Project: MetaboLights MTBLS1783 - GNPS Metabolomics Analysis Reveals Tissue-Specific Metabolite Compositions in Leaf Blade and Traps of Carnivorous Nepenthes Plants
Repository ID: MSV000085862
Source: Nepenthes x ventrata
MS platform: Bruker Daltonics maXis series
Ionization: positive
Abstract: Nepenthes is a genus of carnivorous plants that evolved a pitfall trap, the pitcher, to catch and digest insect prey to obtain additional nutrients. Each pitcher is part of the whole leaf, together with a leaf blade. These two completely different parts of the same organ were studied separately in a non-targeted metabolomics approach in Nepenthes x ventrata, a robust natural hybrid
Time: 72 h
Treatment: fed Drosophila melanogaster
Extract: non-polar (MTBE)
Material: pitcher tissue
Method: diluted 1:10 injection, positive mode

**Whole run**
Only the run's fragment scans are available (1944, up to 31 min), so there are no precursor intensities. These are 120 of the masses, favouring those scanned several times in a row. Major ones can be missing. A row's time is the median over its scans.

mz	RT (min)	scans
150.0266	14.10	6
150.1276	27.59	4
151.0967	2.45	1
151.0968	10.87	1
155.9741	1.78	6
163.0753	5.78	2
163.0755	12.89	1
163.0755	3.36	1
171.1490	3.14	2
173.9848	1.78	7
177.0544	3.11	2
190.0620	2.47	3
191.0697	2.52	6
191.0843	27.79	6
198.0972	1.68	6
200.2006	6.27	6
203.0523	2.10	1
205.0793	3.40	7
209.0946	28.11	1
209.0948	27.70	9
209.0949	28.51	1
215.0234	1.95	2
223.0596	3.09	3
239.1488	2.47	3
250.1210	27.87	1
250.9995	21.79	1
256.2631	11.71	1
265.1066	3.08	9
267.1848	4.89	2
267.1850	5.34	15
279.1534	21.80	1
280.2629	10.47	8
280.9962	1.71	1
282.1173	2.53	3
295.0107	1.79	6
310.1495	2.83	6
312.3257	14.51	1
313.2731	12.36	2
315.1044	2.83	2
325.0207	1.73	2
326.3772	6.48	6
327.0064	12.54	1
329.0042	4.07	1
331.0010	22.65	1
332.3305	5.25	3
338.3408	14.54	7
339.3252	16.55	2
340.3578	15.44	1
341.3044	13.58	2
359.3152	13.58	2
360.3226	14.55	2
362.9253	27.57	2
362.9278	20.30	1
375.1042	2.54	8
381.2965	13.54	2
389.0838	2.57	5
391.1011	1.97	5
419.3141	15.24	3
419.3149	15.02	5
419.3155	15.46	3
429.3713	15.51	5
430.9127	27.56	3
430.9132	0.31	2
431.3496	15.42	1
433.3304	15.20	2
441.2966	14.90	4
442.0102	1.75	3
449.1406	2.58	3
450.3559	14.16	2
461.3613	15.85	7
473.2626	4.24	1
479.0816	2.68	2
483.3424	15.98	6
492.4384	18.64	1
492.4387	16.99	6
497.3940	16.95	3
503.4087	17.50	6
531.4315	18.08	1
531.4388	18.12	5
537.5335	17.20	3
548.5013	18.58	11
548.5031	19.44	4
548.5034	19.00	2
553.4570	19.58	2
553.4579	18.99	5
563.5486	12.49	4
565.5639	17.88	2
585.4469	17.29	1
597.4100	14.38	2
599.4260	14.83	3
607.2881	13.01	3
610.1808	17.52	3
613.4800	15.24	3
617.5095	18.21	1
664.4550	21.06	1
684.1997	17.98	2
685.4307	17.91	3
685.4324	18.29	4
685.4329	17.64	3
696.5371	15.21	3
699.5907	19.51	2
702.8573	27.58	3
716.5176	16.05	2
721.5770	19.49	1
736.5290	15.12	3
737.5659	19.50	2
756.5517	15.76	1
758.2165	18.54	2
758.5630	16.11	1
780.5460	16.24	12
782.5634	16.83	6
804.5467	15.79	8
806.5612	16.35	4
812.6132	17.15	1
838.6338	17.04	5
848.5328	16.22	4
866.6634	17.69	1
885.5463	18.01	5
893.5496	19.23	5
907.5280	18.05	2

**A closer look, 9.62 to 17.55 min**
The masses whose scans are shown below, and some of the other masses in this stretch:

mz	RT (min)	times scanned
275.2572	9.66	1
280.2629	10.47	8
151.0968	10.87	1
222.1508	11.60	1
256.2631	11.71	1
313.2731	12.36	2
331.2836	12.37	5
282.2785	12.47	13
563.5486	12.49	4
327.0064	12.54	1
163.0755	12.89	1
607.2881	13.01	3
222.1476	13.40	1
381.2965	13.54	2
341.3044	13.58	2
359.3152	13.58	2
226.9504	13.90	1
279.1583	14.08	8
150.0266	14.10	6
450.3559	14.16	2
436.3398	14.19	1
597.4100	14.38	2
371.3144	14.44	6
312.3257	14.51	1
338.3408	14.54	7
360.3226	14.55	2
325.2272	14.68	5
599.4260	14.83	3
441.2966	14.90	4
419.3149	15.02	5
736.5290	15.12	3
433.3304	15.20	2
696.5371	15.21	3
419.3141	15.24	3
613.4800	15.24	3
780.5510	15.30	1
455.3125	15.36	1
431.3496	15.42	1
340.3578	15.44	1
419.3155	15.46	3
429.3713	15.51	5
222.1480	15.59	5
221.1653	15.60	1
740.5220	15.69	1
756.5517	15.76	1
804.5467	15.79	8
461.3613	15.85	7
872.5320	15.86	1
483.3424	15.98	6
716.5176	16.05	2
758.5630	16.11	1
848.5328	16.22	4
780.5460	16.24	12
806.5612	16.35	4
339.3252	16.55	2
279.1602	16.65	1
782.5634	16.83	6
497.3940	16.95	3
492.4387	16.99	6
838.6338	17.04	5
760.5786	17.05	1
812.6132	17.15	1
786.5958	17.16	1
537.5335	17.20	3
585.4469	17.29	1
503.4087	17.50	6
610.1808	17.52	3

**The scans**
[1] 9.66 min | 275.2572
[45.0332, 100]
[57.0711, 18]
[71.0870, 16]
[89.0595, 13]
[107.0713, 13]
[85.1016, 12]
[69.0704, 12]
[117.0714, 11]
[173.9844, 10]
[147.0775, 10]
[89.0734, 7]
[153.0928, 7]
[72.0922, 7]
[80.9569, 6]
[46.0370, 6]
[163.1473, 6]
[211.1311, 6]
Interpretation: By mass alone: 89.0595 C4H9O2+, 85.1016 C6H13+, 69.0704 C5H9+, 45.0332 C2H5O+. Ranked ion formulas (unconfirmed): C16H35O3+, score 0.38.

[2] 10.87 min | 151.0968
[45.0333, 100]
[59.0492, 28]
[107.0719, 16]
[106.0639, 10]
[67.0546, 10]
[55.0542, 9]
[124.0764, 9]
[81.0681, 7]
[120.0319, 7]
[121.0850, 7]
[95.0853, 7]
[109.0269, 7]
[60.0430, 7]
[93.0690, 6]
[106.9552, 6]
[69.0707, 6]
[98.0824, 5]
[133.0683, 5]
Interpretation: By mass alone: 121.0850 C5H13O3+, 59.0492 C3H7O+, 45.0333 C2H5O+. Ranked ion formulas (unconfirmed): C6H15O4+, score 0.25.

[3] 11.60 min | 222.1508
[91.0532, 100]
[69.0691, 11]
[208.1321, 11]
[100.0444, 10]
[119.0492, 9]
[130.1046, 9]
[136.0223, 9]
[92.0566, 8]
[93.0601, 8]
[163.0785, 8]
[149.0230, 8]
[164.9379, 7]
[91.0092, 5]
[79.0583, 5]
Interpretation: Ranked ion formulas (unconfirmed): C10H24NO2S+, score 0.28.

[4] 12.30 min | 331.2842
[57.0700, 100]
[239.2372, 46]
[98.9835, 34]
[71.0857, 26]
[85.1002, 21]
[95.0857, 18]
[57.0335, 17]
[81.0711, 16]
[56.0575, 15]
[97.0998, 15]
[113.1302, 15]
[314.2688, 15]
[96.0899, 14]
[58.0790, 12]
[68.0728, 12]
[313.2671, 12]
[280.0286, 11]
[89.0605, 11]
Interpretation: Likely the lipid MG 16:0 (C19H38O4, [M+H]+).
Assigned peaks:
57.0335 C3H5O+
57.0700 C4H9+
71.0857 C5H11+
85.1002 C6H13+
95.0857 C7H11+
97.0998 C7H13+
239.2372 C16H31O+ loss of C3H8O3

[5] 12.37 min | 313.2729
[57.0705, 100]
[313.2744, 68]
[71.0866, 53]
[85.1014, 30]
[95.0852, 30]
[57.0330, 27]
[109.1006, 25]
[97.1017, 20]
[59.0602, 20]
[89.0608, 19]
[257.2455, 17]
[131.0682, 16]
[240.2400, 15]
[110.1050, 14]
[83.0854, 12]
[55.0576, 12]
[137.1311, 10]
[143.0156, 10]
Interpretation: Elutes with scan 4, and the two masses fit one molecule, C19H38O4, as [M+H]+ there and [M+H-H2O]+ here. That would make the ion C19H37O3+.
Assigned peaks:
57.0330 C3H5O+
57.0705 C4H9+
71.0866 C5H11+
83.0854 C6H11+
85.1014 C6H13+
95.0852 C7H11+
97.1017 C7H13+
109.1006 C8H13+
137.1311 C10H17+
257.2455 C16H33O2+ loss of C3H4O
313.2744 C19H37O3+ (precursor)

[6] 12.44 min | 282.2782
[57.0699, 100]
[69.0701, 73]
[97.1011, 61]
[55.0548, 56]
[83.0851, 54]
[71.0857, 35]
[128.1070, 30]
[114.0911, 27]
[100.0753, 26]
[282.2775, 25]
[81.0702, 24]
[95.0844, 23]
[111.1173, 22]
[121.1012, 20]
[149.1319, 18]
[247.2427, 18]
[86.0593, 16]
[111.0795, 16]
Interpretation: Ion formula C18H36NO+; adduct and structure open. May be an in-source fragment.
Assigned peaks:
55.0548 C4H7+
57.0699 C4H9+
69.0701 C5H9+
71.0857 C5H11+
81.0702 C6H9+
83.0851 C6H11+
86.0593 C4H8NO+
95.0844 C7H11+
97.1011 C7H13+
100.0753 C5H10NO+
111.0795 C7H11O+
111.1173 C8H15+
114.0911 C6H12NO+
121.1012 C9H13+
128.1070 C7H14NO+
149.1319 C11H17+
247.2427 C18H31+ loss of H2O + NH3
282.2775 C18H36NO+ (precursor)

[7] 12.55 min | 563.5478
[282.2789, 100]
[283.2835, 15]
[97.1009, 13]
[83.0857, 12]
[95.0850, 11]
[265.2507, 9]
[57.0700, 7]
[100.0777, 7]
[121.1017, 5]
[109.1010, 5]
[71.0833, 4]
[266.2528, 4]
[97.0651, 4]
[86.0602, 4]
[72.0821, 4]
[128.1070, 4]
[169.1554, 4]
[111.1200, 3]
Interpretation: Ion formula C36H71N2O2+; adduct and structure open. Likely class: Fatty Acyls.
Assigned peaks:
57.0700 C4H9+
83.0857 C6H11+
95.0850 C7H11+
97.1009 C7H13+
109.1010 C8H13+
121.1017 C9H13+
265.2507 C18H33O+
282.2789 C18H36NO+

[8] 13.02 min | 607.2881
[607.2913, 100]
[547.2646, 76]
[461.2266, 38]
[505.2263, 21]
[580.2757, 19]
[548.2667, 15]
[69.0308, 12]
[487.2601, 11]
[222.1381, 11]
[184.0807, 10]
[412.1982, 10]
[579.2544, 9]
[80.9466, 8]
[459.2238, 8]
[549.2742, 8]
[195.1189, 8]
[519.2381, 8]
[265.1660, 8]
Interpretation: Tentative composition C36H39N4O5+. A better scan would help confirm this.
Assigned peaks:
222.1381 C17H18+•
265.1660 C13H21N4O2+
459.2238 C28H31N2O4+
461.2266 C27H31N3O4+•
505.2263 C33H31NO4+•
519.2381 C32H31N4O3+ loss of C4H8O2
547.2646 C34H35N4O3+ loss of C2H4O2
549.2742 C35H37N2O4+ loss of CH2N2O
579.2544 C34H35N4O5+ loss of C2H4
580.2757 C35H38N3O5+ loss of HCN
607.2913 C36H39N4O5+ (precursor)

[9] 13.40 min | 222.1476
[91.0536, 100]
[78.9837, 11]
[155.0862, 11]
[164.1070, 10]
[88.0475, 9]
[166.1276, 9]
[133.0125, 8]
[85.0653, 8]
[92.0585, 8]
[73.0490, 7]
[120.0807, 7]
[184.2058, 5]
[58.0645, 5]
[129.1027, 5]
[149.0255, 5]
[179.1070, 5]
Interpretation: Ion formula C13H20NO2+; adduct and structure open.
Assigned peaks:
58.0645 C3H8N+
85.0653 C5H9O+
91.0536 C7H7+
120.0807 C8H10N+
155.0862 C12H11+
164.1070 C10H14NO+ loss of C3H6O
179.1070 C11H15O2+ loss of C2H5N

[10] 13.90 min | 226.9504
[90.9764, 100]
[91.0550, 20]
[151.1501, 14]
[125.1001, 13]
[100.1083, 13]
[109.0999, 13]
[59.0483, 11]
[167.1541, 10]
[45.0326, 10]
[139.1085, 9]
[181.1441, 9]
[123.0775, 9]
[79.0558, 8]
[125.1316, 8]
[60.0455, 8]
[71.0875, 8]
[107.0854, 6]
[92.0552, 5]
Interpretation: No annotation.

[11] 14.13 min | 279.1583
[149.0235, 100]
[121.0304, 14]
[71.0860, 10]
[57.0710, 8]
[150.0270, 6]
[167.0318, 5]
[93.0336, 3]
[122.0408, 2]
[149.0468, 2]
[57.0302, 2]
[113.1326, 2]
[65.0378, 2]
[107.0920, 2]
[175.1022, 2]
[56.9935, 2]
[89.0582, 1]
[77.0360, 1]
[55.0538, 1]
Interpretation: Ion C16H23O4+, likely [M+H]+ of C16H22O4; structure open.
Assigned peaks:
71.0860 C5H11+
149.0235 C8H5O3+

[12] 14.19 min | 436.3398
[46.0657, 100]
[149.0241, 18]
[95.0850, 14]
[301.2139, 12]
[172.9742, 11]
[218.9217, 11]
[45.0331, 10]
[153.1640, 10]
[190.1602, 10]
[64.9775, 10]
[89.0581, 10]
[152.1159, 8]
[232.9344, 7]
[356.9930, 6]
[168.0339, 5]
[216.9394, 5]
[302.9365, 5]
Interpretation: Ion formula C26H46NO4+; adduct and structure open. Likely class: Benzene and substituted derivatives.
Assigned peaks:
45.0331 C2H5O+
95.0850 C7H11+
149.0241 C8H5O3+
153.1640 C11H21+

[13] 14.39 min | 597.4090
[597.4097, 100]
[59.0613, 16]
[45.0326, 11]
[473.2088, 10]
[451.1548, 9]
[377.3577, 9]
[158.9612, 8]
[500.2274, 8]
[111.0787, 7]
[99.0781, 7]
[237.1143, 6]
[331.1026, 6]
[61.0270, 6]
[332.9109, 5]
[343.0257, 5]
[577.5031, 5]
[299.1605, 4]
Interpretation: By mass alone: 61.0270 C2H5O2+, 59.0613 C2H7N2+, 45.0326 C2H5O+.

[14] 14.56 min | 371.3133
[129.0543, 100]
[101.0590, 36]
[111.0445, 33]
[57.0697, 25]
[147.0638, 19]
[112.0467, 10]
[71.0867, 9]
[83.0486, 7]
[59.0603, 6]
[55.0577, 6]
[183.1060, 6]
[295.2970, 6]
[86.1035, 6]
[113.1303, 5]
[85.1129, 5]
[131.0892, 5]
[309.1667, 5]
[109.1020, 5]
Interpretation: Ion formula C22H43O4+; adduct and structure open.
Assigned peaks:
57.0697 C4H9+
83.0486 C5H7O+
101.0590 C5H9O2+
109.1020 C8H13+
111.0445 C6H7O2+
129.0543 C6H9O3+
147.0638 C6H11O4+
295.2970 C20H39O+ loss of C2H4O3

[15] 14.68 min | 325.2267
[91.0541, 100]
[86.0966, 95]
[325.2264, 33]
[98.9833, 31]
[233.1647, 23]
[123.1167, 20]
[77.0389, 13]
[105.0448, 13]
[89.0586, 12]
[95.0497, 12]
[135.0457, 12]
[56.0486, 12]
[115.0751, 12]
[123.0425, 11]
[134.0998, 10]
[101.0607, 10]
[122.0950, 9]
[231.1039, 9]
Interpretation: Ion formula C21H29N2O+; adduct and structure open. Likely class: Carboxylic acids and derivatives.
Assigned peaks:
56.0486 C3H6N+
77.0389 C6H5+
86.0966 C5H12N+
91.0541 C7H7+
95.0497 C6H7O+
105.0448 C6H5N2+
122.0950 C8H12N+
123.1167 C9H15+
233.1647 C14H21N2O+ loss of C7H8
325.2264 C21H29N2O+ (precursor)

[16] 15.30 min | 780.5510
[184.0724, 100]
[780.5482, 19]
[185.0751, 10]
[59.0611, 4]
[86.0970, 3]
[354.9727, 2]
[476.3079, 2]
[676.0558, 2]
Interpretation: Level 3: PC 36:5 | C44H78NO8P | [M+H]+.
Assigned peaks:
184.0724 C5H15NO4P+
780.5482 C44H79NO8P+ (precursor)

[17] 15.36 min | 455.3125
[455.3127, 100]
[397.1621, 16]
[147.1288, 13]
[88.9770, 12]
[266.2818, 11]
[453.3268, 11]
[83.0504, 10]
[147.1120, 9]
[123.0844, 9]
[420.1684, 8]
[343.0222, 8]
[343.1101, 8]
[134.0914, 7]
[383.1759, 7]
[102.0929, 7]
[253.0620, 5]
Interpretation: Tentative composition C27H44NaO4+. This ion alone may not settle the call.

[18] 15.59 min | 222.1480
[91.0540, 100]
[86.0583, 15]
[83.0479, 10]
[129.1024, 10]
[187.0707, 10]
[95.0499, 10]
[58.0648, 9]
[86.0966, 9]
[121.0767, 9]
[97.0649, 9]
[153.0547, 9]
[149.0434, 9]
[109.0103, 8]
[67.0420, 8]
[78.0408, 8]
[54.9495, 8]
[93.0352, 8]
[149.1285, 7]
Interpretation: Ion formula C13H20NO2+; adduct and structure open.
Assigned peaks:
58.0648 C3H8N+
83.0479 C5H7O+
86.0966 C5H12N+
91.0540 C7H7+
95.0499 C6H7O+
97.0649 C6H9O+

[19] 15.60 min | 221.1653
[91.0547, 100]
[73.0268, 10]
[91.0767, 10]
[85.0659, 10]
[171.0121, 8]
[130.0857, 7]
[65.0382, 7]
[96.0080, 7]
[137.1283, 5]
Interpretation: By mass alone: 91.0547 C7H7+, 65.0382 C5H5+. Possible markers: 91.0547 (benzyl or tropylium). Ranked ion formulas (unconfirmed): C13H21N2O+, score 0.15.

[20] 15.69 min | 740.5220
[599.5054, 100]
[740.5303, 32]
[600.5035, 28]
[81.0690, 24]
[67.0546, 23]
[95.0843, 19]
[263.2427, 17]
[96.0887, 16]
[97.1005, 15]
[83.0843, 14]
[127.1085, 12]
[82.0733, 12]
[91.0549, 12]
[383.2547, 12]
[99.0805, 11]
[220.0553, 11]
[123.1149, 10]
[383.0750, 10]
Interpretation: Ion formula C41H75NO8P+; adduct and structure open. Likely class: Glycerophospholipids.
Assigned peaks:
67.0546 C5H7+
81.0690 C6H9+
83.0843 C6H11+
91.0549 C7H7+
95.0843 C7H11+
97.1005 C7H13+
99.0805 C6H11O+
599.5054 C39H67O4+

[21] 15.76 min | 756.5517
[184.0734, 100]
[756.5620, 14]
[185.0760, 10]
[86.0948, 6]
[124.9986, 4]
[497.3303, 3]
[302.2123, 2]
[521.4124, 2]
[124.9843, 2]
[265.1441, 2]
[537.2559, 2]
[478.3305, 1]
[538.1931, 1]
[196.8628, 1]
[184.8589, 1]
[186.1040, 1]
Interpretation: PC 34:3, C42H78NO8P, [M+H]+; phosphatidylcholine by its class-specific fragments.
Assigned peaks:
184.0734 C5H15NO4P+

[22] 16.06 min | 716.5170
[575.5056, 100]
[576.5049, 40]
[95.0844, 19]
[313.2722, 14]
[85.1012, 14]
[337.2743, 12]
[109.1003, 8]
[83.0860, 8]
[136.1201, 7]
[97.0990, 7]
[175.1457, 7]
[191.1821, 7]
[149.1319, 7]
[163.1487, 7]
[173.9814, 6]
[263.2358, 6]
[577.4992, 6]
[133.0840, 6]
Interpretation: [M+H]+ of PE 34:2, C39H74NO8P (rule-based lipid annotation).
Assigned peaks:
83.0860 C6H11+
85.1012 C6H13+
95.0844 C7H11+
109.1003 C8H13+
149.1319 C11H17+
163.1487 C12H19+
263.2358 C18H31O+
313.2722 C19H37O3+
337.2743 C21H37O3+
575.5056 C37H67O4+

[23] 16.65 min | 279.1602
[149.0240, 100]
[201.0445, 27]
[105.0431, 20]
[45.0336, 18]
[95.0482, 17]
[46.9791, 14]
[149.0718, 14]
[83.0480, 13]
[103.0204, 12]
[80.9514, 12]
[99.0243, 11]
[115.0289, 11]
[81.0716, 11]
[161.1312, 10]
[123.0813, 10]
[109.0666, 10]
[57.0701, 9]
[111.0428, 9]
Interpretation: Tentative composition C16H23O4+. A better scan would help confirm this.
Assigned peaks:
45.0336 C2H5O+
57.0701 C4H9+
83.0480 C5H7O+
95.0482 C6H7O+
111.0428 C6H7O2+
123.0813 C8H11O+
149.0240 C8H5O3+
161.1312 C12H17+
Candidates for C16H22O4 [M+H]+, with the chance of each:
Dibutyl phthalate, CCCCOC(=O)c1ccccc1C(=O)OCCCC: 0.28
O=C1CCC2(CC1)OOC1(O2)C2CC3CC(C2)CC1C3: 0.09
Diisobutyl phthalate, CC(C)COC(=O)c1ccccc1C(=O)OCC(C)C: 0.05
Butyl isobutyl phthalate, CCCCOC(=O)c1ccccc1C(=O)OCC(C)C: 0.04
something else: 0.54

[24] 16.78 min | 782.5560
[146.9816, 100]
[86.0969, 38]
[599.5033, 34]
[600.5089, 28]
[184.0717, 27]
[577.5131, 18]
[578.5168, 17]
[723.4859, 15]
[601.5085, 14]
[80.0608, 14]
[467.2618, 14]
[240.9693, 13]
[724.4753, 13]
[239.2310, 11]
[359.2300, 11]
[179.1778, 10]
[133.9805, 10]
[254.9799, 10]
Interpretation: Losses from the precursor: C3H9N to 723.4859. By mass alone: 86.0969 C5H12N+.

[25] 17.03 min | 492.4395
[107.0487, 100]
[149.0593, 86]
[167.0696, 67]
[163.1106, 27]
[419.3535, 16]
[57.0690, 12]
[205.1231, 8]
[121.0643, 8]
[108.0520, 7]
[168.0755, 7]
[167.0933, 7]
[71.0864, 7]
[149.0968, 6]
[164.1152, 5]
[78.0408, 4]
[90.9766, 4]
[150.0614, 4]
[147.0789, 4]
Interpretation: Ion formula C31H58NO3+; adduct and structure open. Likely class: Fatty Acyls.
Assigned peaks:
57.0690 C4H9+
71.0864 C5H11+
107.0487 C7H7O+
121.0643 C8H9O+
147.0789 C10H11O+
149.0593 C9H9O2+
149.0968 C10H13O+
163.1106 C11H15O+
167.0696 C9H11O3+
205.1231 C13H17O2+
419.3535 C27H47O3+ loss of C4H11N

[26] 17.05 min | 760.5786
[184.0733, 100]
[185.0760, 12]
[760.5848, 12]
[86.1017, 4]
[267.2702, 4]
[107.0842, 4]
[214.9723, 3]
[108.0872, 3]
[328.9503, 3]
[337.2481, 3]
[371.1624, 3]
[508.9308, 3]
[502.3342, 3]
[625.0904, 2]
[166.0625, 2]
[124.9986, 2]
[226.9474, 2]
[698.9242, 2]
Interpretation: Fragments are those of a phosphatidylcholine. Mass fits PC 34:1, C42H82NO8P, as [M+H]+. Sum composition; the individual chains are not resolved.
Assigned peaks:
184.0733 C5H15NO4P+
760.5848 C42H83NO8P+ (precursor)

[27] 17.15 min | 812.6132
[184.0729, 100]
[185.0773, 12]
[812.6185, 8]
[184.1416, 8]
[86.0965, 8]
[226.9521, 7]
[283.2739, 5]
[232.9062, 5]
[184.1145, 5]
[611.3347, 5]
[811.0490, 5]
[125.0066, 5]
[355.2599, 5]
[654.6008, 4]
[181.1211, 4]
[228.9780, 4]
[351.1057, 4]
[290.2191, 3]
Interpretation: [M+H]+ of PC 38:3, C46H86NO8P (rule-based lipid annotation).
Assigned peaks:
86.0965 C5H12N+
184.0729 C5H15NO4P+
654.6008 C40H80NO5+
812.6185 C46H87NO8P+ (precursor)

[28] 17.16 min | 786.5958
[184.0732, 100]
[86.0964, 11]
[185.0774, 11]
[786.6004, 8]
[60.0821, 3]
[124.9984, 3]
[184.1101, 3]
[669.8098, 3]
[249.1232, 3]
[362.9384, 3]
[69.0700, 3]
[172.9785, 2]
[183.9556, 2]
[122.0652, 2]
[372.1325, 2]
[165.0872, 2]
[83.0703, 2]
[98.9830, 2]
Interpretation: Fragments are those of a phosphatidylcholine. Mass fits PC 36:2, C44H84NO8P, as [M+H]+.
Assigned peaks:
86.0964 C5H12N+
184.0732 C5H15NO4P+
786.6004 C44H85NO8P+ (precursor)

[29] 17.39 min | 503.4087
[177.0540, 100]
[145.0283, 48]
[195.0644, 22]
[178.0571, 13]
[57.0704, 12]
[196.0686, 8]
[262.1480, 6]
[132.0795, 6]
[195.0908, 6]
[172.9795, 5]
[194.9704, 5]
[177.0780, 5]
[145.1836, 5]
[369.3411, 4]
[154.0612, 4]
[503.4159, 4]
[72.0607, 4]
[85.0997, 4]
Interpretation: Ion formula C32H55O4+; adduct and structure open. Likely class: Cinnamic acids and derivatives.
Assigned peaks:
57.0704 C4H9+
85.0997 C6H13+
145.0283 C9H5O2+
177.0540 C10H9O3+
195.0644 C10H11O4+

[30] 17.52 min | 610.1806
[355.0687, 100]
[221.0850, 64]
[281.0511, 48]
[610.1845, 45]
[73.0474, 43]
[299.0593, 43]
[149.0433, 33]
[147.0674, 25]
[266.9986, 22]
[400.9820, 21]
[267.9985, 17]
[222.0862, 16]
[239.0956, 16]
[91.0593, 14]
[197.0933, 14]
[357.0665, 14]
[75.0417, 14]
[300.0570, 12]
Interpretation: Unassigned.

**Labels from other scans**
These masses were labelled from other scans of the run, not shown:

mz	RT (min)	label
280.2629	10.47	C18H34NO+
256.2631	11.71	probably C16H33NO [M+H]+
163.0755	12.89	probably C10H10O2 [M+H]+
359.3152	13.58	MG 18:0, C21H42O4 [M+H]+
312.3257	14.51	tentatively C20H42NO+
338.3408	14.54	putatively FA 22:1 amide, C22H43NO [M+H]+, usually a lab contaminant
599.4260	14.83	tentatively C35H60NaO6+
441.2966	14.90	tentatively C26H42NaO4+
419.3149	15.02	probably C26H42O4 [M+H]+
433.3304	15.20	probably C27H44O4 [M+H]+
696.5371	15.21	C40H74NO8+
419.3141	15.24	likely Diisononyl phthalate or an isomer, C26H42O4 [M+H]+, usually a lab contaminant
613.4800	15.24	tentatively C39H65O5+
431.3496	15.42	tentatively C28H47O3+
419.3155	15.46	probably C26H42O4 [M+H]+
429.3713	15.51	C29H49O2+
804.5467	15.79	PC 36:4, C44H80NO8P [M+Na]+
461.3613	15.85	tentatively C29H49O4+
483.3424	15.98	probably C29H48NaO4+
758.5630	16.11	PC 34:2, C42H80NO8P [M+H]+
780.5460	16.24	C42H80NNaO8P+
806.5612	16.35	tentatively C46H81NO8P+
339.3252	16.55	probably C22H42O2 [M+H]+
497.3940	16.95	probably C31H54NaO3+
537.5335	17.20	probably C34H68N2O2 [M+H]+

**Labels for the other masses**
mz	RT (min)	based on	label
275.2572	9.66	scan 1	unassigned
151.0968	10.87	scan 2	unassigned
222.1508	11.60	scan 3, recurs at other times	unassigned (perhaps background, or a peak's tail)
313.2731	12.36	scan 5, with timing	probably [M+H-H2O]+ of the molecule that gives 331.2836 (likely MG 16:0)
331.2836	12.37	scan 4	likely MG 16:0, C19H38O4 [M+H]+
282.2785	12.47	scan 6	C18H36NO+
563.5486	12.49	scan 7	C36H71N2O2+
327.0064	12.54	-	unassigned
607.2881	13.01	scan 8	tentatively C36H39N4O5+
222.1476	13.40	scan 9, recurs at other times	C13H20NO2+ (perhaps background, or a peak's tail)
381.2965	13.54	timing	probably [M+Na]+ of the molecule that gives 359.3152 (MG 18:0)
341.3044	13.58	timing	probably [M+H-H2O]+ of the molecule that gives 359.3152 (MG 18:0)
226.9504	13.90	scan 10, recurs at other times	unassigned (perhaps background, or a peak's tail)
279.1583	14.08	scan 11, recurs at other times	probably C16H22O4 [M+H]+ (perhaps background, or a peak's tail)
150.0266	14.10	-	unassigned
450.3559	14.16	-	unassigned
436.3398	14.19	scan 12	C26H46NO4+
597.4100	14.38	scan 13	unassigned
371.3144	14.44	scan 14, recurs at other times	C22H43O4+ (perhaps background, or a peak's tail)
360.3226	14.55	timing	probably [M+Na]+ of the molecule that gives 338.3408 (putatively FA 22:1 amide), usually a lab contaminant
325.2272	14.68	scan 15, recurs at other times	C21H29N2O+ (perhaps background, or a peak's tail)
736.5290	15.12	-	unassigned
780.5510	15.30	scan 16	PC 36:5, C44H78NO8P [M+H]+
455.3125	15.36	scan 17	tentatively C27H44NaO4+
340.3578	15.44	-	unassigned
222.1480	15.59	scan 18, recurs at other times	C13H20NO2+ (perhaps background, or a peak's tail)
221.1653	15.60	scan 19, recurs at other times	unassigned (perhaps background, or a peak's tail)
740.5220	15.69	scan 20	C41H75NO8P+
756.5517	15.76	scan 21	PC 34:3, C42H78NO8P [M+H]+
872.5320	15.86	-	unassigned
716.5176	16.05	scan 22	PE 34:2, C39H74NO8P [M+H]+
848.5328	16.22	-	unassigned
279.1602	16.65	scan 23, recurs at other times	tentatively C16H23O4+ (perhaps background, or a peak's tail)
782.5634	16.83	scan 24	unassigned
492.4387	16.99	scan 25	C31H58NO3+
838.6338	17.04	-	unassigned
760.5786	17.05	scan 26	PC 34:1, C42H82NO8P [M+H]+
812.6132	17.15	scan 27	PC 38:3, C46H86NO8P [M+H]+
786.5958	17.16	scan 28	PC 36:2, C44H84NO8P [M+H]+
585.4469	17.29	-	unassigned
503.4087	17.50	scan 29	C32H55O4+
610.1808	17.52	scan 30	unassigned

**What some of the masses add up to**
- At 12.37 min, 2 masses probably come from one molecule, likely MG 16:0 (C19H38O4): 331.2836 [M+H]+ and 313.2731 [M+H-H2O]+.
- At 13.58 min, 3 masses probably come from one molecule, MG 18:0 (C21H42O4): 359.3152 [M+H]+, 381.2965 [M+Na]+ and 341.3044 [M+H-H2O]+.
- At 14.54 min, 2 masses probably come from one molecule, putatively FA 22:1 amide (C22H43NO), usually a lab contaminant: 338.3408 [M+H]+ and 360.3226 [M+Na]+.